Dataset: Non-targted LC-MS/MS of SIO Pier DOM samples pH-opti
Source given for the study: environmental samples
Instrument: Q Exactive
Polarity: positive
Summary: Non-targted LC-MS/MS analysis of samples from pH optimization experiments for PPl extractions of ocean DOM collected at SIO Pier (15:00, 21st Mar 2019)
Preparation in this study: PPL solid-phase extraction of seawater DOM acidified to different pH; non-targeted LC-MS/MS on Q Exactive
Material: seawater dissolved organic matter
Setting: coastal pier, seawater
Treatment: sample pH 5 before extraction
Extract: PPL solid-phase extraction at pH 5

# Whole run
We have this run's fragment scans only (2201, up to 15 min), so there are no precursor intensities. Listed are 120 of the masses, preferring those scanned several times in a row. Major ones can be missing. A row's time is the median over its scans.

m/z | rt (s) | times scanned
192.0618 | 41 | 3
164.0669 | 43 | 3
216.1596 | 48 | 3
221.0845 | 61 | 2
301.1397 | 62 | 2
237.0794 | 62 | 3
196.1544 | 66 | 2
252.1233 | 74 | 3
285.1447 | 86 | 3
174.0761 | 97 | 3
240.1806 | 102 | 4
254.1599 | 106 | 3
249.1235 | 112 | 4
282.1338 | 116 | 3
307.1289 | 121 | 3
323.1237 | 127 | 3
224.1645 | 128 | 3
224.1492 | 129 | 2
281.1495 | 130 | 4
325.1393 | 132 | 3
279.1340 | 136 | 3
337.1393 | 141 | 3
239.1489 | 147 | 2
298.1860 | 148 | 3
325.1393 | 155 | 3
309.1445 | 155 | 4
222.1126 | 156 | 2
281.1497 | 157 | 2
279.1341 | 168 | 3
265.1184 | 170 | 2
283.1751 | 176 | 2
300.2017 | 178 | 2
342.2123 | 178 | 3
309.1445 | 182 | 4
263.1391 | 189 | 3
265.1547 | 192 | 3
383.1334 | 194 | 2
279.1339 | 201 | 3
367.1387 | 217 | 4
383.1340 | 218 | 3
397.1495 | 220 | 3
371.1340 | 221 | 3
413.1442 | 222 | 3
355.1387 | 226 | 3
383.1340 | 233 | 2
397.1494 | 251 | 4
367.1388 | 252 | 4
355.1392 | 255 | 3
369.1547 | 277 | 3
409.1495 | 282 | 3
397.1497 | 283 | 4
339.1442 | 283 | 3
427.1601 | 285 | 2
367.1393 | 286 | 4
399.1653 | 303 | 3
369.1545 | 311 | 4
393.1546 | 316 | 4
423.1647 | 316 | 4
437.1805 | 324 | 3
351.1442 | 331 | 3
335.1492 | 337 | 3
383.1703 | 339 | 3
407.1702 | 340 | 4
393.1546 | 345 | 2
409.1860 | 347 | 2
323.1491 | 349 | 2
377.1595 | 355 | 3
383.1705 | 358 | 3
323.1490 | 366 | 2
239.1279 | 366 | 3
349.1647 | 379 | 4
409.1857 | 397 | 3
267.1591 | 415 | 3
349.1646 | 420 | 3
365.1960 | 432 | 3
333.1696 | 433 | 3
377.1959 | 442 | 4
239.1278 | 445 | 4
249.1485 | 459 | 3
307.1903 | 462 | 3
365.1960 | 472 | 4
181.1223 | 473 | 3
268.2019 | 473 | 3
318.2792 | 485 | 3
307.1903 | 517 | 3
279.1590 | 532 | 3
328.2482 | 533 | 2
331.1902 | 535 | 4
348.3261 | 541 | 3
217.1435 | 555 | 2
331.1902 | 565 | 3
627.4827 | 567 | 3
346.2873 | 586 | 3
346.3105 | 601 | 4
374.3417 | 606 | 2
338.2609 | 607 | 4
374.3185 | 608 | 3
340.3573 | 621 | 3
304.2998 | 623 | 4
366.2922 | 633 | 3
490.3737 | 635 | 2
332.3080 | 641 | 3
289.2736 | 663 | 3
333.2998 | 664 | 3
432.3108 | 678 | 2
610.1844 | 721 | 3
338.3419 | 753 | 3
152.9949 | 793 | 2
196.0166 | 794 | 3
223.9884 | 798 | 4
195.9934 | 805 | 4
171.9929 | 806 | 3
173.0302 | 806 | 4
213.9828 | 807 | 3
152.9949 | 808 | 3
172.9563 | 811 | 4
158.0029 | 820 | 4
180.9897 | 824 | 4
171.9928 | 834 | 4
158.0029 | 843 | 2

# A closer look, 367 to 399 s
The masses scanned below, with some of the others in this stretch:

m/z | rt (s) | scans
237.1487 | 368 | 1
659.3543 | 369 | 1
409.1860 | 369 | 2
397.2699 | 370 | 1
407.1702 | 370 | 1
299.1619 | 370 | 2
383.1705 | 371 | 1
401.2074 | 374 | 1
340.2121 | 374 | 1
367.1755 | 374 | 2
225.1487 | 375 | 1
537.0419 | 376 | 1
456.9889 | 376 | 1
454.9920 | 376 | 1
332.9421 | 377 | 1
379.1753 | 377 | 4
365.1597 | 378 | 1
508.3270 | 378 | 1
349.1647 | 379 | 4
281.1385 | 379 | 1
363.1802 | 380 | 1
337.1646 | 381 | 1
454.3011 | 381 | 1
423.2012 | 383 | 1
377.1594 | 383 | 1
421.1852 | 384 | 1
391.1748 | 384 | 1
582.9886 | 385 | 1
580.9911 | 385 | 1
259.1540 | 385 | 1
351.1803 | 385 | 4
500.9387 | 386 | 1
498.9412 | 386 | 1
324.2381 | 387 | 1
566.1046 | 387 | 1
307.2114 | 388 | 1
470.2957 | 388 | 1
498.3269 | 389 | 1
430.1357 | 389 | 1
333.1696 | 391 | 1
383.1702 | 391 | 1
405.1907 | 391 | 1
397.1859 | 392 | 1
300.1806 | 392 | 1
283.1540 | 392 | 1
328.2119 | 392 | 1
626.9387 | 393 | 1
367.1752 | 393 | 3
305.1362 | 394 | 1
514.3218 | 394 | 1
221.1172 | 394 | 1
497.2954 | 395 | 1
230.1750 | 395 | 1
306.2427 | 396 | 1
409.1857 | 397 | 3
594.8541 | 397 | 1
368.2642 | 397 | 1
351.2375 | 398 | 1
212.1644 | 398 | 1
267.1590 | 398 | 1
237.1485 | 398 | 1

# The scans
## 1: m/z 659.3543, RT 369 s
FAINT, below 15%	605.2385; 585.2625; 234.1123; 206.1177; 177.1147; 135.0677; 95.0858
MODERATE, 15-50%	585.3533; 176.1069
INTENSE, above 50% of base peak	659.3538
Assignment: Precursor loses C2H2O3 to 585.3533. Candidate ion formulas, none certain: C35H51N2O10+ 0.32. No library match.

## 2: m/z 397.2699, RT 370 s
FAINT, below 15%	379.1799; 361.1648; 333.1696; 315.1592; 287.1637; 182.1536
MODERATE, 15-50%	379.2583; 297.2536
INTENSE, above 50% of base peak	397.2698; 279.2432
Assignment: Likely formula C21H36N2O5 ([M+H]+, ion C21H37N2O5+). Confidence 0.81.
Peak formulas, by exact mass:
182.1536 = C11H20NO+
279.2432 = C17H31N2O+
287.1637 = C18H23O3+
297.2536 = C17H33N2O2+
379.2583 = C21H35N2O4+ (loss of H2O)
397.2698 = precursor

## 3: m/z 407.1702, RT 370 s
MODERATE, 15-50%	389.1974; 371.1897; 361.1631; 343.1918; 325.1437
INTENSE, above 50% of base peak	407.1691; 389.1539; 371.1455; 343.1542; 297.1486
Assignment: Likely formula C21H26O8 ([M+H]+, ion C21H27O8+). Confidence 0.83.
Peak formulas, by exact mass:
297.1486 = C19H21O3+
325.1437 = C20H21O4+
343.1542 = C20H23O5+ (loss of CH2O2 + H2O)
407.1691 = precursor

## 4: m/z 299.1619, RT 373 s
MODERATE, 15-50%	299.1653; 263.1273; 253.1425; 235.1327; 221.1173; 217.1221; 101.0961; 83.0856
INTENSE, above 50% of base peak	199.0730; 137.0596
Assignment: [M+H]+ of C12H27O6P; probably Bis(2-butoxyethyl) hydrogen phosphate, CCCCOCCOP(=O)(O)OCCOCCCC or a near isomer. Confidence 0.76.
Candidates for C12H27O6P [M+H]+, with the chance of each:
Bis(2-butoxyethyl) hydrogen phosphate, CCCCOCCOP(=O)(O)OCCOCCCC 0.41
not listed 0.59
Peak formulas, by exact mass:
83.0856 = C6H11+
101.0961 = C6H13O+
137.0596 = C8H9O2+
199.0730 = C6H16O5P+

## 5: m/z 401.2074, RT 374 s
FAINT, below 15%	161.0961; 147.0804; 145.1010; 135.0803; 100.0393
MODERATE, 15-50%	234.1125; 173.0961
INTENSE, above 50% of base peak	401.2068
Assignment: Likely formula C22H28N2O5 ([M+H]+, ion C22H29N2O5+). Confidence 0.86.
Candidates for C22H28N2O5 [M+H]+, with the chance of each:
CC(Cc1ccc(OCC2CNC(=O)O2)cc1)NCC(O)COc1ccccc1 (in silico) 0.20
not listed 0.80
Peak formulas, by exact mass:
100.0393 = C4H6NO2+
135.0803 = C9H11O+
145.1010 = C11H13+
147.0804 = C10H11O+
161.0961 = C11H13O+
173.0961 = C12H13O+
234.1125 = C13H16NO3+
401.2068 = precursor

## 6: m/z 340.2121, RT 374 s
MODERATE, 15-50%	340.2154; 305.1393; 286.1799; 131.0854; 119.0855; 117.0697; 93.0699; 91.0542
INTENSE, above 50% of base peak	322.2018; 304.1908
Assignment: Ion formula C18H30NO5+; adduct and structure open. Confidence 1.00.
Peak formulas, by exact mass:
91.0542 = C7H7+
93.0699 = C7H9+
117.0697 = C9H9+
119.0855 = C9H11+
131.0854 = C10H11+
286.1799 = C18H24NO2+ (loss of 3 H2O)
304.1908 = C18H26NO3+ (loss of 2 H2O)
322.2018 = C18H28NO4+ (loss of H2O)
340.2154 = precursor

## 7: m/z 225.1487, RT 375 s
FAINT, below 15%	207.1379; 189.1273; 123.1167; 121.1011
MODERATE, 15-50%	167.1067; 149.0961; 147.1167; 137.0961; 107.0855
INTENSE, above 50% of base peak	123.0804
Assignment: Likely formula C13H20O3 ([M+H]+, ion C13H21O3+). Confidence 0.86.
Peak formulas, by exact mass:
107.0855 = C8H11+
121.1011 = C9H13+
123.0804 = C8H11O+
123.1167 = C9H15+
137.0961 = C9H13O+ (loss of C4H8O2)
147.1167 = C11H15+ (loss of C2H6O3)
149.0961 = C10H13O+ (loss of C3H8O2)
167.1067 = C10H15O2+ (loss of C3H6O)
189.1273 = C13H17O+ (loss of 2 H2O)
207.1379 = C13H19O2+ (loss of H2O)

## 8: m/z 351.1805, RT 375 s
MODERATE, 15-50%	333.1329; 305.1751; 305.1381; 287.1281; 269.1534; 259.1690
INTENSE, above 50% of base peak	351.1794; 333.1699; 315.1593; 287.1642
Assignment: Likely formula C19H26O6 ([M+H]+, ion C19H27O6+). Confidence 0.94.
Peak formulas, by exact mass:
259.1690 = C17H23O2+ (loss of C2H4O4)
269.1534 = C18H21O2+
287.1281 = C17H19O4+
287.1642 = C18H23O3+ (loss of CH2O2 + H2O)
305.1381 = C17H21O5+ (loss of C2H6O)
305.1751 = C18H25O4+ (loss of CH2O2)
315.1593 = C19H23O4+ (loss of 2 H2O)
333.1699 = C19H25O5+ (loss of H2O)
351.1794 = precursor

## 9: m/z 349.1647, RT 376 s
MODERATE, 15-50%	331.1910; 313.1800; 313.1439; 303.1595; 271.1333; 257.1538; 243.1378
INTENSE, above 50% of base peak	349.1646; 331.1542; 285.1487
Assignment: Ion formula C19H25O6+; adduct and structure open. Confidence 1.00.
Peak formulas, by exact mass:
243.1378 = C16H19O2+
257.1538 = C17H21O2+ (loss of C2H4O4)
271.1333 = C17H19O3+ (loss of C2H6O3)
285.1487 = C18H21O3+ (loss of CH2O2 + H2O)
303.1595 = C18H23O4+ (loss of CH2O2)
313.1439 = C19H21O4+ (loss of 2 H2O)
331.1542 = C19H23O5+ (loss of H2O)
349.1646 = precursor

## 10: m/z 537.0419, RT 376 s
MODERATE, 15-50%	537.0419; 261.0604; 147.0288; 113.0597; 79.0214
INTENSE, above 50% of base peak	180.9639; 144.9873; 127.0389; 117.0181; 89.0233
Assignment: Fragments with one fitting formula: 147.0288 C5H7O5+, 127.0389 C6H7O3+, 117.0181 C4H5O4+, 113.0597 C6H9O2+, 89.0233 C3H5O3+. No confident formula. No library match.

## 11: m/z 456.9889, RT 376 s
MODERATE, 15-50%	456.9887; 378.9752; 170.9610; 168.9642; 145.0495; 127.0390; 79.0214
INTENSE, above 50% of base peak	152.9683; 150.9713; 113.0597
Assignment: Fragments with one fitting formula: 145.0495 C6H9O4+, 127.0390 C6H7O3+, 113.0597 C6H9O2+. No confident formula. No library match.

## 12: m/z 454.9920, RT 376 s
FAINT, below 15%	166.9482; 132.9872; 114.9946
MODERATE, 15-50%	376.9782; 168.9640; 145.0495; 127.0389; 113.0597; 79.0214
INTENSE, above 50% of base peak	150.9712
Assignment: Fragments with one fitting formula: 145.0495 C6H9O4+, 127.0389 C6H7O3+, 113.0597 C6H9O2+. No confident formula. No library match.

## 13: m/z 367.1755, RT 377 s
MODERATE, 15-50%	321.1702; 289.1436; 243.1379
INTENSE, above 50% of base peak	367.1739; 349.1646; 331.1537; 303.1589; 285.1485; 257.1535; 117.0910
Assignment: Ion formula C19H27O7+; adduct and structure open. Confidence 1.00.
Peak formulas, by exact mass:
117.0910 = C6H13O2+
243.1379 = C16H19O2+
257.1535 = C17H21O2+
285.1485 = C18H21O3+
289.1436 = C17H21O4+ (loss of C2H6O3)
303.1589 = C18H23O4+ (loss of CH2O2 + H2O)
321.1702 = C18H25O5+ (loss of CH2O2)
331.1537 = C19H23O5+ (loss of 2 H2O)
349.1646 = C19H25O6+ (loss of H2O)
367.1739 = precursor

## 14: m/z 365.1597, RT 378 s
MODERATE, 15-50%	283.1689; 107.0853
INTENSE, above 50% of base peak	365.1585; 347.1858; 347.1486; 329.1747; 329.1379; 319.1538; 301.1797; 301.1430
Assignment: Precursor loses H2O to 347.1486, 2 H2O to 329.1379, CH2O2 to 319.1538, CH2O2 + H2O to 301.1430. Fragments with one fitting formula: 107.0853 C8H11+. No confident formula. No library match.

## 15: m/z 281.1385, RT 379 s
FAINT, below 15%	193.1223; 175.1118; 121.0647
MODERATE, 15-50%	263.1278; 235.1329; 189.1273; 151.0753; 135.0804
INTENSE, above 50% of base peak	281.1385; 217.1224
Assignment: Likely formula C15H20O5 ([M+H]+, ion C15H21O5+). Confidence 0.93.
Peak formulas, by exact mass:
121.0647 = C8H9O+
135.0804 = C9H11O+
151.0753 = C9H11O2+
175.1118 = C12H15O+
189.1273 = C13H17O+ (loss of C2H4O4)
193.1223 = C12H17O2+ (loss of C3H4O3)
217.1224 = C14H17O2+ (loss of CH2O2 + H2O)
235.1329 = C14H19O3+ (loss of CH2O2)
263.1278 = C15H19O4+ (loss of H2O)
281.1385 = precursor

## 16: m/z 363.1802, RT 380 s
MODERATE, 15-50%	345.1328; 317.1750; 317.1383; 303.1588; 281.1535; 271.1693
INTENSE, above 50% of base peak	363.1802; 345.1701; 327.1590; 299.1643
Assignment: Likely formula C20H26O6 ([M+H]+, ion C20H27O6+). Confidence 0.91.
Peak formulas, by exact mass:
271.1693 = C18H23O2+ (loss of C2H4O4)
281.1535 = C19H21O2+
299.1643 = C19H23O3+ (loss of CH2O2 + H2O)
303.1588 = C18H23O4+ (loss of C2H4O2)
317.1383 = C18H21O5+ (loss of C2H6O)
317.1750 = C19H25O4+ (loss of CH2O2)
327.1590 = C20H23O4+ (loss of 2 H2O)
345.1701 = C20H25O5+ (loss of H2O)
363.1802 = precursor

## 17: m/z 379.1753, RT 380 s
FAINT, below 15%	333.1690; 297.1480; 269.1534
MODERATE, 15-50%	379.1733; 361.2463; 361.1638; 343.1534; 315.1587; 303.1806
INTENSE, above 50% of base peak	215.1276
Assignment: Likely formula C20H26O7 ([M+H]+, ion C20H27O7+). Confidence 0.93.
Peak formulas, by exact mass:
215.1276 = C11H19O4+
269.1534 = C18H21O2+
297.1480 = C19H21O3+
315.1587 = C19H23O4+ (loss of CH2O2 + H2O)
333.1690 = C19H25O5+ (loss of CH2O2)
343.1534 = C20H23O5+ (loss of 2 H2O)
361.1638 = C20H25O6+ (loss of H2O)
379.1733 = precursor

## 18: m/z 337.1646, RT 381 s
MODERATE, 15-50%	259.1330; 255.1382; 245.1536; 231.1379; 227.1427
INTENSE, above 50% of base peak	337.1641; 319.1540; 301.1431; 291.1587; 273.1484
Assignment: Likely formula C18H24O6 ([M+H]+, ion C18H25O6+). Confidence 0.99.
Peak formulas, by exact mass:
227.1427 = C16H19O+
231.1379 = C15H19O2+
245.1536 = C16H21O2+ (loss of C2H4O4)
255.1382 = C17H19O2+
259.1330 = C16H19O3+ (loss of C2H6O3)
273.1484 = C17H21O3+ (loss of CH2O2 + H2O)
291.1587 = C17H23O4+ (loss of CH2O2)
301.1431 = C18H21O4+ (loss of 2 H2O)
319.1540 = C18H23O5+ (loss of H2O)
337.1641 = precursor

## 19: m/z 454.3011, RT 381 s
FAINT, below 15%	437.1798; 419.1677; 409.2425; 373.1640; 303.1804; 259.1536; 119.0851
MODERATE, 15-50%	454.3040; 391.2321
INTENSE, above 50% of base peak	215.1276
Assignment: Likely formula C21H40O9 ([M+NH4]+, ion C21H44NO9+). Confidence 0.71.
Peak formulas, by exact mass:
119.0851 = C9H11+
215.1276 = C11H19O4+
391.2321 = C19H35O8+
409.2425 = C19H37O9+ (loss of C2H7N)
454.3040 = precursor

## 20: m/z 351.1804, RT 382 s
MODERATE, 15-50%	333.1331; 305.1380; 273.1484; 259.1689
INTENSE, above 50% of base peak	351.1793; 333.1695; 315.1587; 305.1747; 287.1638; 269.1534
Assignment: Likely formula C19H26O6 ([M+H]+, ion C19H27O6+). Confidence 0.95.
Peak formulas, by exact mass:
259.1689 = C17H23O2+ (loss of C2H4O4)
269.1534 = C18H21O2+
273.1484 = C17H21O3+ (loss of C2H6O3)
287.1638 = C18H23O3+ (loss of CH2O2 + H2O)
305.1380 = C17H21O5+ (loss of C2H6O)
305.1747 = C18H25O4+ (loss of CH2O2)
315.1587 = C19H23O4+ (loss of 2 H2O)
333.1695 = C19H25O5+ (loss of H2O)
351.1793 = precursor

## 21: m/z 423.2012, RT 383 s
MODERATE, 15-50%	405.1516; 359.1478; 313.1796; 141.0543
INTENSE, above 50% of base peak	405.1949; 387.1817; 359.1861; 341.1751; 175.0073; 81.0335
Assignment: Tentative composition C22H31O8+. Confidence 0.75.
Peak formulas, by exact mass:
81.0335 = C5H5O+
141.0543 = C7H9O3+
313.1796 = C20H25O3+
341.1751 = C21H25O4+
359.1478 = C20H23O6+
359.1861 = C21H27O5+ (loss of CH2O2 + H2O)

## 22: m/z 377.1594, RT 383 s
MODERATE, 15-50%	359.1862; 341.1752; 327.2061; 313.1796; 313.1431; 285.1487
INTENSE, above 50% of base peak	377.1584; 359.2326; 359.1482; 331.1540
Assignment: Ion formula C20H25O7+; adduct and structure open. Confidence 1.00.
Peak formulas, by exact mass:
285.1487 = C18H21O3+ (loss of C2H4O4)
313.1431 = C19H21O4+ (loss of CH2O2 + H2O)
331.1540 = C19H23O5+ (loss of CH2O2)
359.1482 = C20H23O6+ (loss of H2O)
377.1584 = precursor

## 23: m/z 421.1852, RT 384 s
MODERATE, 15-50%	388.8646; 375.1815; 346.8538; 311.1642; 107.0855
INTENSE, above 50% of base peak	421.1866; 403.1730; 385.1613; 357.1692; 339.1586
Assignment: Likely formula C22H28O8 ([M+H]+, ion C22H29O8+). Confidence 0.85.
Candidates for C22H28O8 [M+H]+, with the chance of each:
CC1CC12C(=O)C1=C(C(=O)C2O)C2(C)CCCC(C)(CC(=O)O)C2C(O)C1OC=O 0.10
not listed 0.90
Peak formulas, by exact mass:
107.0855 = C8H11+
311.1642 = C20H23O3+
339.1586 = C21H23O4+
357.1692 = C21H25O5+ (loss of CH2O2 + H2O)
421.1866 = precursor

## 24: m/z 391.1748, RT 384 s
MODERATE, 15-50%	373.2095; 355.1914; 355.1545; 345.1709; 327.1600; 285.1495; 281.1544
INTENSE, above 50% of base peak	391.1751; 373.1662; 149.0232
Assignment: Likely formula C21H26O7 ([M+H]+, ion C21H27O7+). Confidence 0.78.
Peak formulas, by exact mass:
149.0232 = C8H5O3+
281.1544 = C19H21O2+
355.1545 = C21H23O5+ (loss of 2 H2O)
391.1751 = precursor

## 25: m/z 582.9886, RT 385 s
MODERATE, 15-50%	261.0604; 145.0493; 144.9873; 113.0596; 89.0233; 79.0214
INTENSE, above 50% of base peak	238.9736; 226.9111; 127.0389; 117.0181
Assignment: Fragments with one fitting formula: 145.0493 C6H9O4+, 127.0389 C6H7O3+, 117.0181 C4H5O4+, 113.0596 C6H9O2+, 89.0233 C3H5O3+. No confident formula. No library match.

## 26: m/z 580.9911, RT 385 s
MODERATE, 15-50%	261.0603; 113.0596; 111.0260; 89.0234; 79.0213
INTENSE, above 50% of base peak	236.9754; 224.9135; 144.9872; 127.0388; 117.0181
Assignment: Fragments with one fitting formula: 127.0388 C6H7O3+, 117.0181 C4H5O4+, 113.0596 C6H9O2+, 89.0234 C3H5O3+. No confident formula. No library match.

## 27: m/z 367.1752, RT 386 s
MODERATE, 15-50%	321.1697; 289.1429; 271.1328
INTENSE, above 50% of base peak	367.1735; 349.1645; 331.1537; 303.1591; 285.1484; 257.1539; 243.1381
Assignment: Ion formula C19H27O7+; adduct and structure open. Confidence 1.00.
Peak formulas, by exact mass:
243.1381 = C16H19O2+
257.1539 = C17H21O2+
271.1328 = C17H19O3+
285.1484 = C18H21O3+
289.1429 = C17H21O4+ (loss of C2H6O3)
303.1591 = C18H23O4+ (loss of CH2O2 + H2O)
321.1697 = C18H25O5+ (loss of CH2O2)
331.1537 = C19H23O5+ (loss of 2 H2O)
349.1645 = C19H25O6+ (loss of H2O)
367.1735 = precursor

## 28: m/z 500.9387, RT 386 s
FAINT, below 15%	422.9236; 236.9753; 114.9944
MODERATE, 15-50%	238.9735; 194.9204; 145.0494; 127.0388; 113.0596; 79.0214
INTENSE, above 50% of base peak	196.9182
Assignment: Likely inorganic or metal-containing ion. Confidence 0.80.

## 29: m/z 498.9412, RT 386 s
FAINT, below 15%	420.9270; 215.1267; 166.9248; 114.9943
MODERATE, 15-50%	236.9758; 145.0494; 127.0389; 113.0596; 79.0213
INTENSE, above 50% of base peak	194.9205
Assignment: Fragments with one fitting formula: 145.0494 C6H9O4+, 127.0389 C6H7O3+, 113.0596 C6H9O2+. No confident formula. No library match.

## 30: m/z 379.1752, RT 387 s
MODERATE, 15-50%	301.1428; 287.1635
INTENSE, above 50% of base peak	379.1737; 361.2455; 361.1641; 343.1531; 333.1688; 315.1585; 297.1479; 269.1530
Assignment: Likely formula C20H26O7 ([M+H]+, ion C20H27O7+). Confidence 0.94.
Peak formulas, by exact mass:
269.1530 = C18H21O2+
287.1635 = C18H23O3+ (loss of C2H4O4)
297.1479 = C19H21O3+
301.1428 = C18H21O4+ (loss of C2H6O3)
315.1585 = C19H23O4+ (loss of CH2O2 + H2O)
333.1688 = C19H25O5+ (loss of CH2O2)
343.1531 = C20H23O5+ (loss of 2 H2O)
361.1641 = C20H25O6+ (loss of H2O)
379.1737 = precursor

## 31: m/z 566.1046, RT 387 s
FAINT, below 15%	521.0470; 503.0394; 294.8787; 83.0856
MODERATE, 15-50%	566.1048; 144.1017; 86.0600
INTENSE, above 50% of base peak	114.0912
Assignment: Fragments with one fitting formula: 144.1017 C7H14NO2+, 114.0912 C6H12NO+, 86.0600 C4H8NO+, 83.0856 C6H11+. No confident formula. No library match.

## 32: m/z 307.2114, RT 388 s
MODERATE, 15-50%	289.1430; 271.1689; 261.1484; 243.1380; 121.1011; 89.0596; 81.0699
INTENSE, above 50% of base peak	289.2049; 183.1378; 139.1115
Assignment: Likely formula C15H30O6 ([M+H]+, ion C15H31O6+).

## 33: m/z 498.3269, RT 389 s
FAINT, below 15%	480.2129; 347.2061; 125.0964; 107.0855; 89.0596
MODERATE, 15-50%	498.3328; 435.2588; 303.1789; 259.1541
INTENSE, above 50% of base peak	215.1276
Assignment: Likely formula C23H44O10 ([M+NH4]+, ion C23H48NO10+). Confidence 0.72.
Peak formulas, by exact mass:
89.0596 = C4H9O2+
107.0855 = C8H11+
125.0964 = C8H13O+
215.1276 = C11H19O4+
259.1541 = C13H23O5+
435.2588 = C21H39O9+
498.3328 = precursor

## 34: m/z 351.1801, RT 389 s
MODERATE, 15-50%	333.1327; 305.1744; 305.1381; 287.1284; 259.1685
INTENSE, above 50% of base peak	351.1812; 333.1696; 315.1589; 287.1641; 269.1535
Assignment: Likely formula C19H26O6 ([M+H]+, ion C19H27O6+). Confidence 0.93.
Peak formulas, by exact mass:
259.1685 = C17H23O2+ (loss of C2H4O4)
269.1535 = C18H21O2+
287.1284 = C17H19O4+
287.1641 = C18H23O3+ (loss of CH2O2 + H2O)
305.1381 = C17H21O5+ (loss of C2H6O)
305.1744 = C18H25O4+ (loss of CH2O2)
315.1589 = C19H23O4+ (loss of 2 H2O)
333.1696 = C19H25O5+ (loss of H2O)
351.1812 = precursor

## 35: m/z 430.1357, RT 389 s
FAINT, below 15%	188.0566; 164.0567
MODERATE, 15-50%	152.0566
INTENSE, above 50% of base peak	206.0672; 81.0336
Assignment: Fragments with one fitting formula: 81.0336 C5H5O+. No confident formula. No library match.

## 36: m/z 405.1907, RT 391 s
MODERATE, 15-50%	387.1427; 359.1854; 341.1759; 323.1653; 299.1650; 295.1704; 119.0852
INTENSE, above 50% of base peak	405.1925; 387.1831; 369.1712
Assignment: Likely formula C22H28O7 ([M+H]+, ion C22H29O7+). Confidence 0.83.
Peak formulas, by exact mass:
119.0852 = C9H11+
359.1854 = C21H27O5+ (loss of CH2O2)
405.1925 = precursor

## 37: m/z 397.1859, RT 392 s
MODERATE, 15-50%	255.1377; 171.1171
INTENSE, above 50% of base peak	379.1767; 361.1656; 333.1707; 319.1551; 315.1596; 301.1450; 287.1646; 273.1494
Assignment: Likely formula C20H28O8 ([M+H]+, ion C20H29O8+). Confidence 0.97.
Peak formulas, by exact mass:
171.1171 = C13H15+
255.1377 = C17H19O2+
287.1646 = C18H23O3+
315.1596 = C19H23O4+

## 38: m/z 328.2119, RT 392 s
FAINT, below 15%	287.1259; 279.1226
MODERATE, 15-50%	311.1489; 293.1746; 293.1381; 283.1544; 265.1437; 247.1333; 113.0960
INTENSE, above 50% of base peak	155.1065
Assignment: Likely formula C17H26O5 ([M+NH4]+, ion C17H30NO5+). Confidence 0.80.
Peak formulas, by exact mass:
113.0960 = C7H13O+
155.1065 = C9H15O2+
247.1333 = C15H19O3+
265.1437 = C15H21O4+
283.1544 = C15H23O5+ (loss of C2H7N)
293.1746 = C17H25O4+ (loss of H2O + NH3)

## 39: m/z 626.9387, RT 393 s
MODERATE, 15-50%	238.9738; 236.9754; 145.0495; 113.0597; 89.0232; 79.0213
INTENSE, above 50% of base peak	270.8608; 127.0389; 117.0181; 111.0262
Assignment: Fragments with one fitting formula: 145.0495 C6H9O4+, 127.0389 C6H7O3+, 117.0181 C4H5O4+, 113.0597 C6H9O2+, 89.0232 C3H5O3+. No confident formula. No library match.

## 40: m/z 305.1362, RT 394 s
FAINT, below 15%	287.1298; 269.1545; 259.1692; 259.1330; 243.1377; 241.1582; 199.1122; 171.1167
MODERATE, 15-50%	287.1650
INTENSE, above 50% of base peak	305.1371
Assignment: Tentative composition C15H22NaO5+. Confidence 0.59.
Peak formulas, by exact mass:
171.1167 = C13H15+
199.1122 = C14H15O+
305.1371 = precursor

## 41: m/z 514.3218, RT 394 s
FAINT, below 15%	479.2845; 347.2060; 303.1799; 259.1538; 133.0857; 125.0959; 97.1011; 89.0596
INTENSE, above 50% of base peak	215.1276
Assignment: Likely formula C23H44O11 ([M+NH4]+, ion C23H48NO11+). Confidence 0.88.
Candidates for C23H44O11 [M+NH4]+, with the chance of each:
O=C(O)CCCCCCCC(=O)OCCOCCOCCOCCOCCOCCOCCO (in silico) 0.15
O=C(CCCCCCCC(=O)OCCOCCOCCOCCO)OCCOCCOCCO (in silico) 0.07
not listed 0.78
Peak formulas, by exact mass:
89.0596 = C4H9O2+
97.1011 = C7H13+
125.0959 = C8H13O+
133.0857 = C6H13O3+
215.1276 = C11H19O4+
259.1538 = C13H23O5+
479.2845 = C23H43O10+ (loss of H2O + NH3)

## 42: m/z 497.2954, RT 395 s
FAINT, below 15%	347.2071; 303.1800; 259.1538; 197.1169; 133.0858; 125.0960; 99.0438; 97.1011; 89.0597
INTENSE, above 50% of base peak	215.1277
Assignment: Comes out with scan 41, and together they fit one molecule, C23H44O11, as [M+NH4]+ there and [M+H]+ here. So this ion is probably C23H45O11+.
Candidates for C23H44O11 [M+H]+, with the chance of each:
O=C(CCCCCCCC(=O)OCCOCCOCCOCCO)OCCOCCOCCO (in silico) 0.08
O=C(O)CCCCCCCC(=O)OCCOCCOCCOCCOCCOCCOCCO (in silico) 0.05
not listed 0.87
Peak formulas, by exact mass:
89.0597 = C4H9O2+
97.1011 = C7H13+
125.0960 = C8H13O+
133.0858 = C6H13O3+
215.1277 = C11H19O4+
259.1538 = C13H23O5+
303.1800 = C15H27O6+

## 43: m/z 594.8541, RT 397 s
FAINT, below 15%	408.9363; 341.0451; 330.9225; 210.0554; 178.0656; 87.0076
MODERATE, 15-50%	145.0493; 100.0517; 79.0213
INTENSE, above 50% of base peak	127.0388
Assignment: Fragments with one fitting formula: 145.0493 C6H9O4+, 127.0388 C6H7O3+, 87.0076 C3H3O3+. No confident formula. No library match.

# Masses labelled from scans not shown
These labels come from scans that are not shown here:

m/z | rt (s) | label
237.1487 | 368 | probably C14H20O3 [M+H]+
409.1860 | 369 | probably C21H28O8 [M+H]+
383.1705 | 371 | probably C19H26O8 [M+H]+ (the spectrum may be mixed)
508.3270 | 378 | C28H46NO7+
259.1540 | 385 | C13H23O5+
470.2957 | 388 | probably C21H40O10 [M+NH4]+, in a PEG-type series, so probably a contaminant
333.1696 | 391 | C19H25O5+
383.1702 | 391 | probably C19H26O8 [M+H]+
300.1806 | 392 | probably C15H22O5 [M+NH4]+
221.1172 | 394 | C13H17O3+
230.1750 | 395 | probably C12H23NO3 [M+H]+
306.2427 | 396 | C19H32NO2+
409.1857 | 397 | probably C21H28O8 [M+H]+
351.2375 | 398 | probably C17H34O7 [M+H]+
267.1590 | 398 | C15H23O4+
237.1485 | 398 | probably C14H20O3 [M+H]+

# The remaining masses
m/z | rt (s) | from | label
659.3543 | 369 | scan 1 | unlabelled
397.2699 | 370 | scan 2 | probably C21H36N2O5 [M+H]+
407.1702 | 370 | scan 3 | probably C21H26O8 [M+H]+
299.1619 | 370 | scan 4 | likely Bis(2-butoxyethyl) hydrogen phosphate or an isomer, C12H27O6P [M+H]+, usually a lab contaminant
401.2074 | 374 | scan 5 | probably C22H28N2O5 [M+H]+
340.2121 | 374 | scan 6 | C18H30NO5+
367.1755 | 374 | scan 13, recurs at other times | C19H27O7+ (perhaps background, or a peak's tail)
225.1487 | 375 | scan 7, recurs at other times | probably C13H20O3 [M+H]+ (perhaps background, or a peak's tail)
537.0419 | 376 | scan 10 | unlabelled
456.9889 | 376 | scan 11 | unlabelled
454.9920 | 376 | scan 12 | unlabelled
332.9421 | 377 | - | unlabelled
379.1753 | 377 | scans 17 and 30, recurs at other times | probably C20H26O7 [M+H]+ (perhaps background, or a peak's tail)
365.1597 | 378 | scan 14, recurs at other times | unlabelled (perhaps background, or a peak's tail)
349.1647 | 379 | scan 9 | C19H25O6+
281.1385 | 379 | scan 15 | probably C15H20O5 [M+H]+
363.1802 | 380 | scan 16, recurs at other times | probably C20H26O6 [M+H]+ (perhaps background, or a peak's tail)
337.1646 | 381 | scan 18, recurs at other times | probably C18H24O6 [M+H]+ (perhaps background, or a peak's tail)
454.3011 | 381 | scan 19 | probably C21H40O9 [M+NH4]+
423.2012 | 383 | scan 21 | tentatively C22H31O8+
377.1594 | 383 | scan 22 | C20H25O7+
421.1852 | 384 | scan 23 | probably C22H28O8 [M+H]+
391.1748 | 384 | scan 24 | probably C21H26O7 [M+H]+
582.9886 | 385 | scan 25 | unlabelled
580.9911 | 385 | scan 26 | unlabelled
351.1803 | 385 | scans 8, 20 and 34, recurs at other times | probably C19H26O6 [M+H]+ (perhaps background, or a peak's tail)
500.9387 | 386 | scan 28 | probably an inorganic or metal-containing ion
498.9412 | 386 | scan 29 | unlabelled
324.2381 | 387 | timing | probably [M+NH4]+ of the molecule that gives 307.2114 (C15H30O6)
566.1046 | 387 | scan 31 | unlabelled
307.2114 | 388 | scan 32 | probably C15H30O6 [M+H]+
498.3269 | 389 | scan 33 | probably C23H44O10 [M+NH4]+
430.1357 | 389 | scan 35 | unlabelled
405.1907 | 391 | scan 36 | probably C22H28O7 [M+H]+
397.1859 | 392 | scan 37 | probably C20H28O8 [M+H]+
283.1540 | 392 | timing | probably [M+H]+ of the molecule that gives 300.1806 (C15H22O5)
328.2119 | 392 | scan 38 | probably C17H26O5 [M+NH4]+
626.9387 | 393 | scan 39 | unlabelled
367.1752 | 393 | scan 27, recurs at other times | C19H27O7+ (perhaps background, or a peak's tail)
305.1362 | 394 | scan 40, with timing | probably [M+Na]+ of the molecule that gives 300.1806 (C15H22O5)
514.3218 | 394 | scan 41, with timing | probably [M+NH4]+ of the molecule that gives 497.2954 (C23H44O11)
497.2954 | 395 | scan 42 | probably C23H44O11 [M+H]+
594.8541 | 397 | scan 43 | unlabelled
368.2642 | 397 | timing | probably [M+NH4]+ of the molecule that gives 351.2375 (C17H34O7)
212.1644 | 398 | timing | probably [M+H-H2O]+ of the molecule that gives 230.1750 (C12H23NO3)

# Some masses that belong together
- At 388 s, 2 masses probably come from one molecule, C15H30O6: 307.2114 [M+H]+ and 324.2381 [M+NH4]+.
- At 392 s, 3 masses probably come from one molecule, C15H22O5: 300.1806 [M+NH4]+, 283.1540 [M+H]+ and 305.1362 [M+Na]+.
- At 395 s, 2 masses probably come from one molecule, C23H44O11: 497.2954 [M+H]+ and 514.3218 [M+NH4]+.
- At 395 s, 2 masses probably come from one molecule, C12H23NO3: 230.1750 [M+H]+ and 212.1644 [M+H-H2O]+.
- At 398 s, 2 masses probably come from one molecule, C17H34O7: 351.2375 [M+H]+ and 368.2642 [M+NH4]+.